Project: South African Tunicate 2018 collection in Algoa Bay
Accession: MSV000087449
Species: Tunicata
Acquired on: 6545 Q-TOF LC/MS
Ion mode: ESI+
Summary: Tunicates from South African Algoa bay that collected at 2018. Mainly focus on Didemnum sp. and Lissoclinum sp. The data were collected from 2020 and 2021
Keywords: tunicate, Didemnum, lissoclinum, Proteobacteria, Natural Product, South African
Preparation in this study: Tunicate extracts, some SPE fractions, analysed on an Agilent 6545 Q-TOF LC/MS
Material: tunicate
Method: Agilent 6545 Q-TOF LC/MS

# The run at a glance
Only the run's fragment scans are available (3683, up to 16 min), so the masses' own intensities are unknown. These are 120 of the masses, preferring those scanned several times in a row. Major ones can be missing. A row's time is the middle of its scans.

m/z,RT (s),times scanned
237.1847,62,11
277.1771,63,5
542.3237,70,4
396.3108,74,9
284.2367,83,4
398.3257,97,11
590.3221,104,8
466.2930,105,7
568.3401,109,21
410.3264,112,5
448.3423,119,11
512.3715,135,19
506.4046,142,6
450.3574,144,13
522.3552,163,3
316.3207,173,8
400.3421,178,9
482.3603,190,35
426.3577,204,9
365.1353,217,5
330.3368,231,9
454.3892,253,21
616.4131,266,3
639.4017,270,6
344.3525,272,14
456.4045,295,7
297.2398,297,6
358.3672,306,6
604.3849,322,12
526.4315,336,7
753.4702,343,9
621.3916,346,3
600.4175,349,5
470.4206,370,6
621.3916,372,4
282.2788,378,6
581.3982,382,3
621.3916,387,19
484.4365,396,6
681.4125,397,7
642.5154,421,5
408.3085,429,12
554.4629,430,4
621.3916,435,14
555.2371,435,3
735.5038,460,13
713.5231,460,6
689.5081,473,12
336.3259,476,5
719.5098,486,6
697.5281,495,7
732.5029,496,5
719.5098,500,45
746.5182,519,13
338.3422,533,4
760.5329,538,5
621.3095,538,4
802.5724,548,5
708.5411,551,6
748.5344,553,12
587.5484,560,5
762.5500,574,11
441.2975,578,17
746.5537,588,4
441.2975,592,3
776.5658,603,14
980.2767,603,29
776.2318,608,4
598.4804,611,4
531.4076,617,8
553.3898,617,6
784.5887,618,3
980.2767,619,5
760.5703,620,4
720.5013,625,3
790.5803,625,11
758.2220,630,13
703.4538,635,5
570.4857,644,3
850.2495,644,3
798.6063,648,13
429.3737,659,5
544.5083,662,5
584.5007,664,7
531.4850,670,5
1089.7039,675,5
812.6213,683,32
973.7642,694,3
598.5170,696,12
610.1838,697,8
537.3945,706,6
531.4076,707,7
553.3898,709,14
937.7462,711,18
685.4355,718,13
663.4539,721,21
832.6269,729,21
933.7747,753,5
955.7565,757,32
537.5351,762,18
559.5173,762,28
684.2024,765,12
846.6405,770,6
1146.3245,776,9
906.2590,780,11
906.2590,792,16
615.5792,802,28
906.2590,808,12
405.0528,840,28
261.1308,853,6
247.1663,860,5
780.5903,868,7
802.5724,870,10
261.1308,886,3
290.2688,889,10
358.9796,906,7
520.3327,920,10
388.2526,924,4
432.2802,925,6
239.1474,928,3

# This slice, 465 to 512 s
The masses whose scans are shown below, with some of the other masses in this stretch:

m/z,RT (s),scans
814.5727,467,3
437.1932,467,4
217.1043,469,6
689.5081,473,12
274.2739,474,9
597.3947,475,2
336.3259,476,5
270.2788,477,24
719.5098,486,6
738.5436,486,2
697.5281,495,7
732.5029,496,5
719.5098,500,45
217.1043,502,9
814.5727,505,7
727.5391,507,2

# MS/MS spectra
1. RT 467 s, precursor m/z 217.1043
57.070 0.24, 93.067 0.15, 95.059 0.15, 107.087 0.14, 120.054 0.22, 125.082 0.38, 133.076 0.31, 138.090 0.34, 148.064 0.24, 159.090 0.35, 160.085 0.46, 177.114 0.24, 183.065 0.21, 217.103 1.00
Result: Low-mass fragments fit 133.076 C8H9N2+, 57.070 C4H9+. No confident formula. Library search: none.

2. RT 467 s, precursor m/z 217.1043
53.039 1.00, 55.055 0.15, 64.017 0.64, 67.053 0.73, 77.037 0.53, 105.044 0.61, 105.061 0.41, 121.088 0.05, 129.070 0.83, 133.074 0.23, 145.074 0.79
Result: Low-mass fragments fit 129.070 C10H9+, 105.044 C6H5N2+, 64.017 C4H2N+, 55.055 C4H7+, 53.039 C4H5+. No confident formula. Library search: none.

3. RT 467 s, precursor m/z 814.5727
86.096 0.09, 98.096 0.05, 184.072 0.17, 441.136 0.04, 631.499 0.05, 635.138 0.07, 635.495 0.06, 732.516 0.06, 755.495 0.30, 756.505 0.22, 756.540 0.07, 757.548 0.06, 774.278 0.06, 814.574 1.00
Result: A weak lead: PC O-38:6, C46H82NO7P, [M+Na]+.
Annotated peaks: 814.574: precursor | 757.548: C44H79NaO6P+ | 756.540: C44H78NaO6P+• | 756.505: C43H74NaO7P+• | 755.495: C43H73NaO7P+ | 98.096: C6H12N+ | 86.096: C5H12N+

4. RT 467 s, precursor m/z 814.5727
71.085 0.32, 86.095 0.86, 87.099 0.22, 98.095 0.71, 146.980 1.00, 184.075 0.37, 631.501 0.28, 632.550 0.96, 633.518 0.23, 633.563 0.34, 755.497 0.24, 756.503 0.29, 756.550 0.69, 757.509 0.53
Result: Tentative composition C46H82NNaO7P+. Another ion of the same compound would help confirm this.
Annotated peaks: 756.503: C43H74NaO7P+• | 755.497: C43H73NaO7P+ | 184.075: C12H10NO+ | 98.095: C6H12N+ | 86.095: C5H12N+ | 71.085: C5H11+

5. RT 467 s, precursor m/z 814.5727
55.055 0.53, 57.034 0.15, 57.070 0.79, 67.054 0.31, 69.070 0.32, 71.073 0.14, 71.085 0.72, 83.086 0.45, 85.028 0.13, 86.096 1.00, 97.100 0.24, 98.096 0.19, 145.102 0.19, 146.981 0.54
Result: Likely the lipid PC O-38:6 (C46H82NO7P, [M+Na]+). Another ion of the same compound would help confirm this.
Annotated peaks: 146.981: C2H5NaO4P+ | 98.096: C6H12N+ | 97.100: C7H13+ | 86.096: C5H12N+ | 85.028: C4H5O2+ | 83.086: C6H11+ | 71.085: C5H11+ | 69.070: C5H9+ | 67.054: C5H7+ | 57.070: C4H9+ | 57.034: C3H5O+ | 55.055: C4H7+

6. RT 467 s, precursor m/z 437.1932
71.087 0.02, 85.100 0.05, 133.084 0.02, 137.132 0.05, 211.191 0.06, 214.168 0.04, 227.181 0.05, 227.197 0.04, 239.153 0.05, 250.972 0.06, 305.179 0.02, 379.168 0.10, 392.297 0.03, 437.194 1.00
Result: Tentative composition C24H30NaO6+. A better scan would help confirm this.

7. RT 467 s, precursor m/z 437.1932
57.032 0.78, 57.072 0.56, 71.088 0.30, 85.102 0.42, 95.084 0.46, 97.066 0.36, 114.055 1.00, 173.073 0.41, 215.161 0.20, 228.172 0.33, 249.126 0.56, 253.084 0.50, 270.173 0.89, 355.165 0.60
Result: Tentative composition C24H30NaO6+. A better scan would help confirm this.

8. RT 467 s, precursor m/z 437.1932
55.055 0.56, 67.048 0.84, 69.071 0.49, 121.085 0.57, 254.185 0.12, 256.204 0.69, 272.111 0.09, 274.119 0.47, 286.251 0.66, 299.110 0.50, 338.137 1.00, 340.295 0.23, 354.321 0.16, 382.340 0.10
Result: Tentative composition C24H30NaO6+. A better scan would help confirm this. Some main peaks are unassigned, so the spectrum may be mixed.

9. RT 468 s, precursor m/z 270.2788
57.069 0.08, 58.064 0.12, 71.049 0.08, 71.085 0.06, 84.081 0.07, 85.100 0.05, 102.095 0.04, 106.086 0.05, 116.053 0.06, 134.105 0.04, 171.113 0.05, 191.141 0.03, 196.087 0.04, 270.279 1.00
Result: Likely formula C17H35NO ([M+H]+, ion C17H36NO+).

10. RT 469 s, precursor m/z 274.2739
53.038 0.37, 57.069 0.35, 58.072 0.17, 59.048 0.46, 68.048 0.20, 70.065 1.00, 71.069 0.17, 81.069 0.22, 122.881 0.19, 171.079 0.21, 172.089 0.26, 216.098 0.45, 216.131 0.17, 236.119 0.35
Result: Tentative composition C16H36NO2+.

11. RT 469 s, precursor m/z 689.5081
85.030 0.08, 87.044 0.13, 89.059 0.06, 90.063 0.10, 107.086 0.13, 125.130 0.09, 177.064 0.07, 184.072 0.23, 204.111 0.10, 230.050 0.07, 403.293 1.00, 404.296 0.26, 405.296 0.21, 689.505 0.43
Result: Low-mass fragments fit 107.086 C8H11+, 89.059 C4H9O2+, 87.044 C4H7O2+. No confident formula. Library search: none.

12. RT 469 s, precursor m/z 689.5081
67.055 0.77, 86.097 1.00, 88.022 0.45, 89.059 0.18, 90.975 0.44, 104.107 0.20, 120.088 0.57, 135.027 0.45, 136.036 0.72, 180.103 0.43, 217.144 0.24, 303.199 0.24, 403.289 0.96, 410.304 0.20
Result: Low-mass fragments fit 104.107 C5H14NO+, 89.059 C4H9O2+, 86.097 C5H12N+. No confident formula. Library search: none.

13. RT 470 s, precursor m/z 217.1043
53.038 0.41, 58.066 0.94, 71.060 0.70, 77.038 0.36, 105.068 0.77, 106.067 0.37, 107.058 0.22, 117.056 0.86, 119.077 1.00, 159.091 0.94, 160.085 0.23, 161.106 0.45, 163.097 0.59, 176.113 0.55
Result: Low-mass fragments fit 77.038 C6H5+, 71.060 C3H7N2+, 53.038 C4H5+. No confident formula. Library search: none.

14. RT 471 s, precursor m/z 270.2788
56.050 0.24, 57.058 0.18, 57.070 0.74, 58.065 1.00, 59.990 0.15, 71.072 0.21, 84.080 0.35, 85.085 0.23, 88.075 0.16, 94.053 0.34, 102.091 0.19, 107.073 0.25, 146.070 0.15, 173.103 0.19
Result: Likely formula C17H35NO ([M+H]+, ion C17H36NO+).
Annotated peaks: 102.091: C5H12NO+ | 88.075: C4H10NO+ | 58.065: C3H8N+ | 57.070: C4H9+ | 56.050: C3H6N+

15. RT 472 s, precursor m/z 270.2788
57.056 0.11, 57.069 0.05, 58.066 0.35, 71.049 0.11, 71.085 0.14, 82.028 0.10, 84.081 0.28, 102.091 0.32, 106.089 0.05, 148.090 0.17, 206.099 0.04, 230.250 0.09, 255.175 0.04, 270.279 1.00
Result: Likely formula C17H36NO ([M]+, ion C17H36NO+).
Possible structures for C17H36NO [M]+ (probability): 0.26 dodecyl-[(E)-3-hydroxyprop-1-enyl]-dimethylazanium, CCCCCCCCCCCC[N+](C)(C)C=CCO | 0.10 dodecyl-dimethyl-(oxiran-2-ylmethyl)azanium, CCCCCCCCCCCC[N+](C)(C)CC1CO1 | 0.04 dodecyl-dimethyl-(2-oxopropyl)azanium, CCCCCCCCCCCC[N+](C)(C)CC(C)=O | 0.60 not listed
Annotated peaks: 270.279: precursor | 102.091: C5H12NO+ | 84.081: C5H10N+ | 71.085: C5H11+ | 71.049: C4H7O+ | 58.066: C3H8N+ | 57.069: C4H9+

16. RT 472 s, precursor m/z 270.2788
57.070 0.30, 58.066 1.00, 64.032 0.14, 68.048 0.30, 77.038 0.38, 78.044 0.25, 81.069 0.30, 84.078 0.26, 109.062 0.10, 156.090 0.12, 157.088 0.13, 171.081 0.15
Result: Tentative composition C17H36NO+.

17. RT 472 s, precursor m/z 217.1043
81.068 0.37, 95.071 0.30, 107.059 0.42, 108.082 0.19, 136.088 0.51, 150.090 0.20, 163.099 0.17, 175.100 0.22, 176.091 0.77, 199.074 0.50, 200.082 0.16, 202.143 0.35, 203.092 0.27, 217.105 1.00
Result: No confident formula. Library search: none.

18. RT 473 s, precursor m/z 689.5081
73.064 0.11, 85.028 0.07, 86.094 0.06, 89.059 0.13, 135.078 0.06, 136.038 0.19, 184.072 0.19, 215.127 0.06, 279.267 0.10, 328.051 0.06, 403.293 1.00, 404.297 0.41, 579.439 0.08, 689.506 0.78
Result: Low-mass fragments fit 89.059 C4H9O2+, 85.028 C4H5O2+. No confident formula. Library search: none.

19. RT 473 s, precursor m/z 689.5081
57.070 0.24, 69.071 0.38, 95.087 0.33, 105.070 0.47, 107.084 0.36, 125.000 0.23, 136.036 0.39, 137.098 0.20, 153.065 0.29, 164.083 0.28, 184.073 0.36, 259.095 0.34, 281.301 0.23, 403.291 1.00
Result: Low-mass fragments fit 105.070 C8H9+, 57.070 C4H9+. No confident formula. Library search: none.

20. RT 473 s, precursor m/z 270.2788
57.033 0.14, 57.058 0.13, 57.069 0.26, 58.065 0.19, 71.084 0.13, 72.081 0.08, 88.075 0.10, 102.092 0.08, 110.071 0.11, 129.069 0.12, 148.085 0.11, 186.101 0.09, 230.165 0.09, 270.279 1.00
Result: Likely formula C17H35NO ([M+H]+, ion C17H36NO+).

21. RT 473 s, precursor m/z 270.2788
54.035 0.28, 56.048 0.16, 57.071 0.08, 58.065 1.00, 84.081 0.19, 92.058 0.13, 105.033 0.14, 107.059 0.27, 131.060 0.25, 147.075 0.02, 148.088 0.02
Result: Tentative composition C17H36NO+.
Annotated peaks: 84.081: C5H10N+ | 58.065: C3H8N+ | 54.035: C3H4N+

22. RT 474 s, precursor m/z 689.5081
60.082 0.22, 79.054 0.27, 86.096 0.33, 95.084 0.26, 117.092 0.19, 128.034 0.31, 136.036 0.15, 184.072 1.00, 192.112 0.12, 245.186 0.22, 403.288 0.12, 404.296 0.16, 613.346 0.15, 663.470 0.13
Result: Low-mass fragments fit 128.034 C5H6NO3+, 86.096 C5H12N+, 79.054 C6H7+. No confident formula. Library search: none.

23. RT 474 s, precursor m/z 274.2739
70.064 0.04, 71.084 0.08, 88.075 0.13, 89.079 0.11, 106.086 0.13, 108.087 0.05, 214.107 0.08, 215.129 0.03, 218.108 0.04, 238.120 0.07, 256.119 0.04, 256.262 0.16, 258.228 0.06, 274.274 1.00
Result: The ion is C16H36NO2+.

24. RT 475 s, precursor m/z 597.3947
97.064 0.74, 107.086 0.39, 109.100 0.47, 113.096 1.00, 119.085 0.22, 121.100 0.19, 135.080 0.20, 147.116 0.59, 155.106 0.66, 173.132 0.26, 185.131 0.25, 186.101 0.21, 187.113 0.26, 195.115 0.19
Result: Tentative composition C40H53O4+.
Annotated peaks: 185.131: C14H17+ | 173.132: C13H17+ | 155.106: C9H15O2+ | 147.116: C11H15+ | 135.080: C9H11O+ | 119.085: C9H11+ | 113.096: C7H13O+ | 109.100: C8H13+ | 107.086: C8H11+ | 97.064: C6H9O+

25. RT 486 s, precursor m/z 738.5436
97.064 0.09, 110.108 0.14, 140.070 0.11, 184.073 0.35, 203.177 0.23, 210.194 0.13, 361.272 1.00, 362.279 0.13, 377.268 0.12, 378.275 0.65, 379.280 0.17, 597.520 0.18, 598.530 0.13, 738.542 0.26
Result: The ion is C42H77NO7P+.
Annotated peaks: 738.542: precursor | 598.530: C36H73NO3P+ | 378.275: C19H41NO4P+ | 377.268: C23H37O4+ | 361.272: C23H37O3+ | 184.073: C5H15NO4P+ | 140.070: C7H10NO2+ | 97.064: C6H9O+

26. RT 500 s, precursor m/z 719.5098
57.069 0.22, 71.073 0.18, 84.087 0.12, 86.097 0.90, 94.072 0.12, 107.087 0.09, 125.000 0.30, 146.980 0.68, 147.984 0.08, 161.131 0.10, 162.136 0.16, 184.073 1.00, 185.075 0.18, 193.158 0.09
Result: The ion is C39H73N2NaO6P+.
Annotated peaks: 193.158: C13H21O+ | 146.980: C4N2NaO3+ | 86.097: C5H12N+ | 57.069: C4H9+

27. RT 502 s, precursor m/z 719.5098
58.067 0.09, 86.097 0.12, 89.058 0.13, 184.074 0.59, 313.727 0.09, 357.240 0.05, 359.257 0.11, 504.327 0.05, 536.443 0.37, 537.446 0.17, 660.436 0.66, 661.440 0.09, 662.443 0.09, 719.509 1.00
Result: The ion is C39H73N2NaO6P+.
Annotated peaks: 719.509: precursor | 662.443: C35H64N2NaO6P+• | 660.436: C36H64NNaO6P+ | 86.097: C5H12N+

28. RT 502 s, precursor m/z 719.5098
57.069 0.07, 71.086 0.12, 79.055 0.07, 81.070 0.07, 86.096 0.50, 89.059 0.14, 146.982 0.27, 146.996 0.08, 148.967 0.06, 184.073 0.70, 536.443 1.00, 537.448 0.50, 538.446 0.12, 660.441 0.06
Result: Lipid SM 34:4;O2 (C39H73N2O6P, [M+Na]+); chains and positions are not fixed.
Annotated peaks: 146.982: C2H5NaO4P+ | 86.096: C5H12N+ | 81.070: C6H9+ | 79.055: C6H7+ | 71.086: C5H11+ | 57.069: C4H9+

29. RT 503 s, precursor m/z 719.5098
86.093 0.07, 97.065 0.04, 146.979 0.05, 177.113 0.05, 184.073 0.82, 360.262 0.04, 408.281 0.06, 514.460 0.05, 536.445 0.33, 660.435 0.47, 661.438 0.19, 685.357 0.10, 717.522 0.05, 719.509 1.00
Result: The ion is C39H73N2NaO6P+. Class: Sphingolipids.
Annotated peaks: 719.509: precursor | 660.435: C36H64NNaO6P+ | 146.979: C4N2NaO3+ | 97.065: C6H9O+

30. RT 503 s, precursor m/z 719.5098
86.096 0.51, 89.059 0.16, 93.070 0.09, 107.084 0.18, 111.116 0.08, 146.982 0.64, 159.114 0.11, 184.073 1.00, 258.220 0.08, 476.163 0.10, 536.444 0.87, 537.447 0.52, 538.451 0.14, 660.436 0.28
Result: The ion is C39H73N2NaO6P+.
Annotated peaks: 660.436: C36H64NNaO6P+ | 146.982: C2H5NaO4P+ | 111.116: C8H15+ | 93.070: C7H9+ | 86.096: C5H12N+

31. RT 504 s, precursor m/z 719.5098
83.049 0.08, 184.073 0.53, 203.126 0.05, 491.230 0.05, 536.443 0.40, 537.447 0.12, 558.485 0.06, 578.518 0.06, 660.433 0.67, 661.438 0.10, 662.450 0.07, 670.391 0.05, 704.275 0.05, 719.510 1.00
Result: Lipid SM 34:4;O2 (C39H73N2O6P, [M+Na]+); chains and positions are not fixed.
Annotated peaks: 719.510: precursor | 662.450: C36H66NNaO6P+ | 660.433: C36H64NNaO6P+ | 83.049: C5H7O+

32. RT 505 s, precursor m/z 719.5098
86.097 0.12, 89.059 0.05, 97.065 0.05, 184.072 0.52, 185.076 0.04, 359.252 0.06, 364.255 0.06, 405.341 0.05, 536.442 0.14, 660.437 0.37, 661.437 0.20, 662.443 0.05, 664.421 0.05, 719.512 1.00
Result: The ion is C39H73N2NaO6P+.
Annotated peaks: 719.512: precursor | 660.437: C36H64NNaO6P+ | 97.065: C6H9O+ | 86.097: C5H12N+

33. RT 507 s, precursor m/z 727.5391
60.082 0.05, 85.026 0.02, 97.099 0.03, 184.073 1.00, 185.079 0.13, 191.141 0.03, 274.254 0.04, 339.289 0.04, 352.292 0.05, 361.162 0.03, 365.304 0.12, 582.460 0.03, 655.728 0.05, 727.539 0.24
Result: Tentative composition C40H76N2O7P+. Another ion of the same compound would help confirm this.
Annotated peaks: 727.539: precursor | 365.304: C23H41O3+ | 184.073: C5H15NO4P+

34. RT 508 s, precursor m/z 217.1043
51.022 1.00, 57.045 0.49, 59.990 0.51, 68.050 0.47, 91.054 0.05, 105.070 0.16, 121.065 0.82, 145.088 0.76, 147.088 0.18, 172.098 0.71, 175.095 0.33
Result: Precursor loses C2H2O to 175.095. Low-mass fragments fit 105.070 C8H9+, 91.054 C7H7+, 68.050 C4H6N+, 51.022 C4H3+. No confident formula. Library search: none.

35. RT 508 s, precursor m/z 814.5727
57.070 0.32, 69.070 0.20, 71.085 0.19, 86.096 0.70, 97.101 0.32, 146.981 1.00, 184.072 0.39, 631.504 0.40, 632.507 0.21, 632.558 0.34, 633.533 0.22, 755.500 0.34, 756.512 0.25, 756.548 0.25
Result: Likely the lipid PC O-38:6 (C46H82NO7P, [M+Na]+). A better scan would help confirm this.
Annotated peaks: 756.548: C46H77O6P+• | 755.500: C43H73NaO7P+ | 146.981: C2H5NaO4P+ | 97.101: C7H13+ | 86.096: C5H12N+ | 71.085: C5H11+ | 69.070: C5H9+ | 57.070: C4H9+

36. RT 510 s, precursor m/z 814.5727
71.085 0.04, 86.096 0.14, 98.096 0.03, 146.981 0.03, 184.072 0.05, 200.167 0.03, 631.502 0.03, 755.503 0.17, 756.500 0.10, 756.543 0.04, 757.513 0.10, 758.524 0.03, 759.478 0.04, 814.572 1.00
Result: The ion is C46H82NNaO7P+. A better scan would help confirm this.

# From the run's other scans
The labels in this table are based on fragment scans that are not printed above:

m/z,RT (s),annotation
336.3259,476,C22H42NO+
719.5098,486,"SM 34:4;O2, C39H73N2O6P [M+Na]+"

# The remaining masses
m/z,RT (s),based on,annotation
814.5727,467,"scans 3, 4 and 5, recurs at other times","likely PC O-38:6, C46H82NO7P [M+Na]+ (perhaps background, or a peak's tail)"
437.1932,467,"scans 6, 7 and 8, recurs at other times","tentatively C24H30NaO6+ (perhaps background, or a peak's tail)"
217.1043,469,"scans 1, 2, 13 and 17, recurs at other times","unlabelled (perhaps background, or a peak's tail)"
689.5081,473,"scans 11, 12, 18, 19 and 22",unlabelled
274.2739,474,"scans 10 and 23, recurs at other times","tentatively C16H36NO2+ (perhaps background, or a peak's tail)"
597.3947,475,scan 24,tentatively C40H53O4+
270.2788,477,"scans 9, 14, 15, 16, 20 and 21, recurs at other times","probably C17H35NO [M+H]+ (perhaps background, or a peak's tail)"
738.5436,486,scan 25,C42H77NO7P+
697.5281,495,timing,probably [M+H]+ of the molecule that gives 719.5098 (SM 34:4;O2)
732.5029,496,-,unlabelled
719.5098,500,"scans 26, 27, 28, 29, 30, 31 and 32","SM 34:4;O2, C39H73N2O6P [M+Na]+"
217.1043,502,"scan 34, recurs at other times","unlabelled (perhaps background, or a peak's tail)"
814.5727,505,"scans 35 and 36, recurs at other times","likely PC O-38:6, C46H82NO7P [M+Na]+ (perhaps background, or a peak's tail)"
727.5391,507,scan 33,tentatively C40H76N2O7P+

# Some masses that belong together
- At 500 s, 2 masses probably come from one molecule, SM 34:4;O2 (C39H73N2O6P): 719.5098 [M+Na]+ and 697.5281 [M+H]+.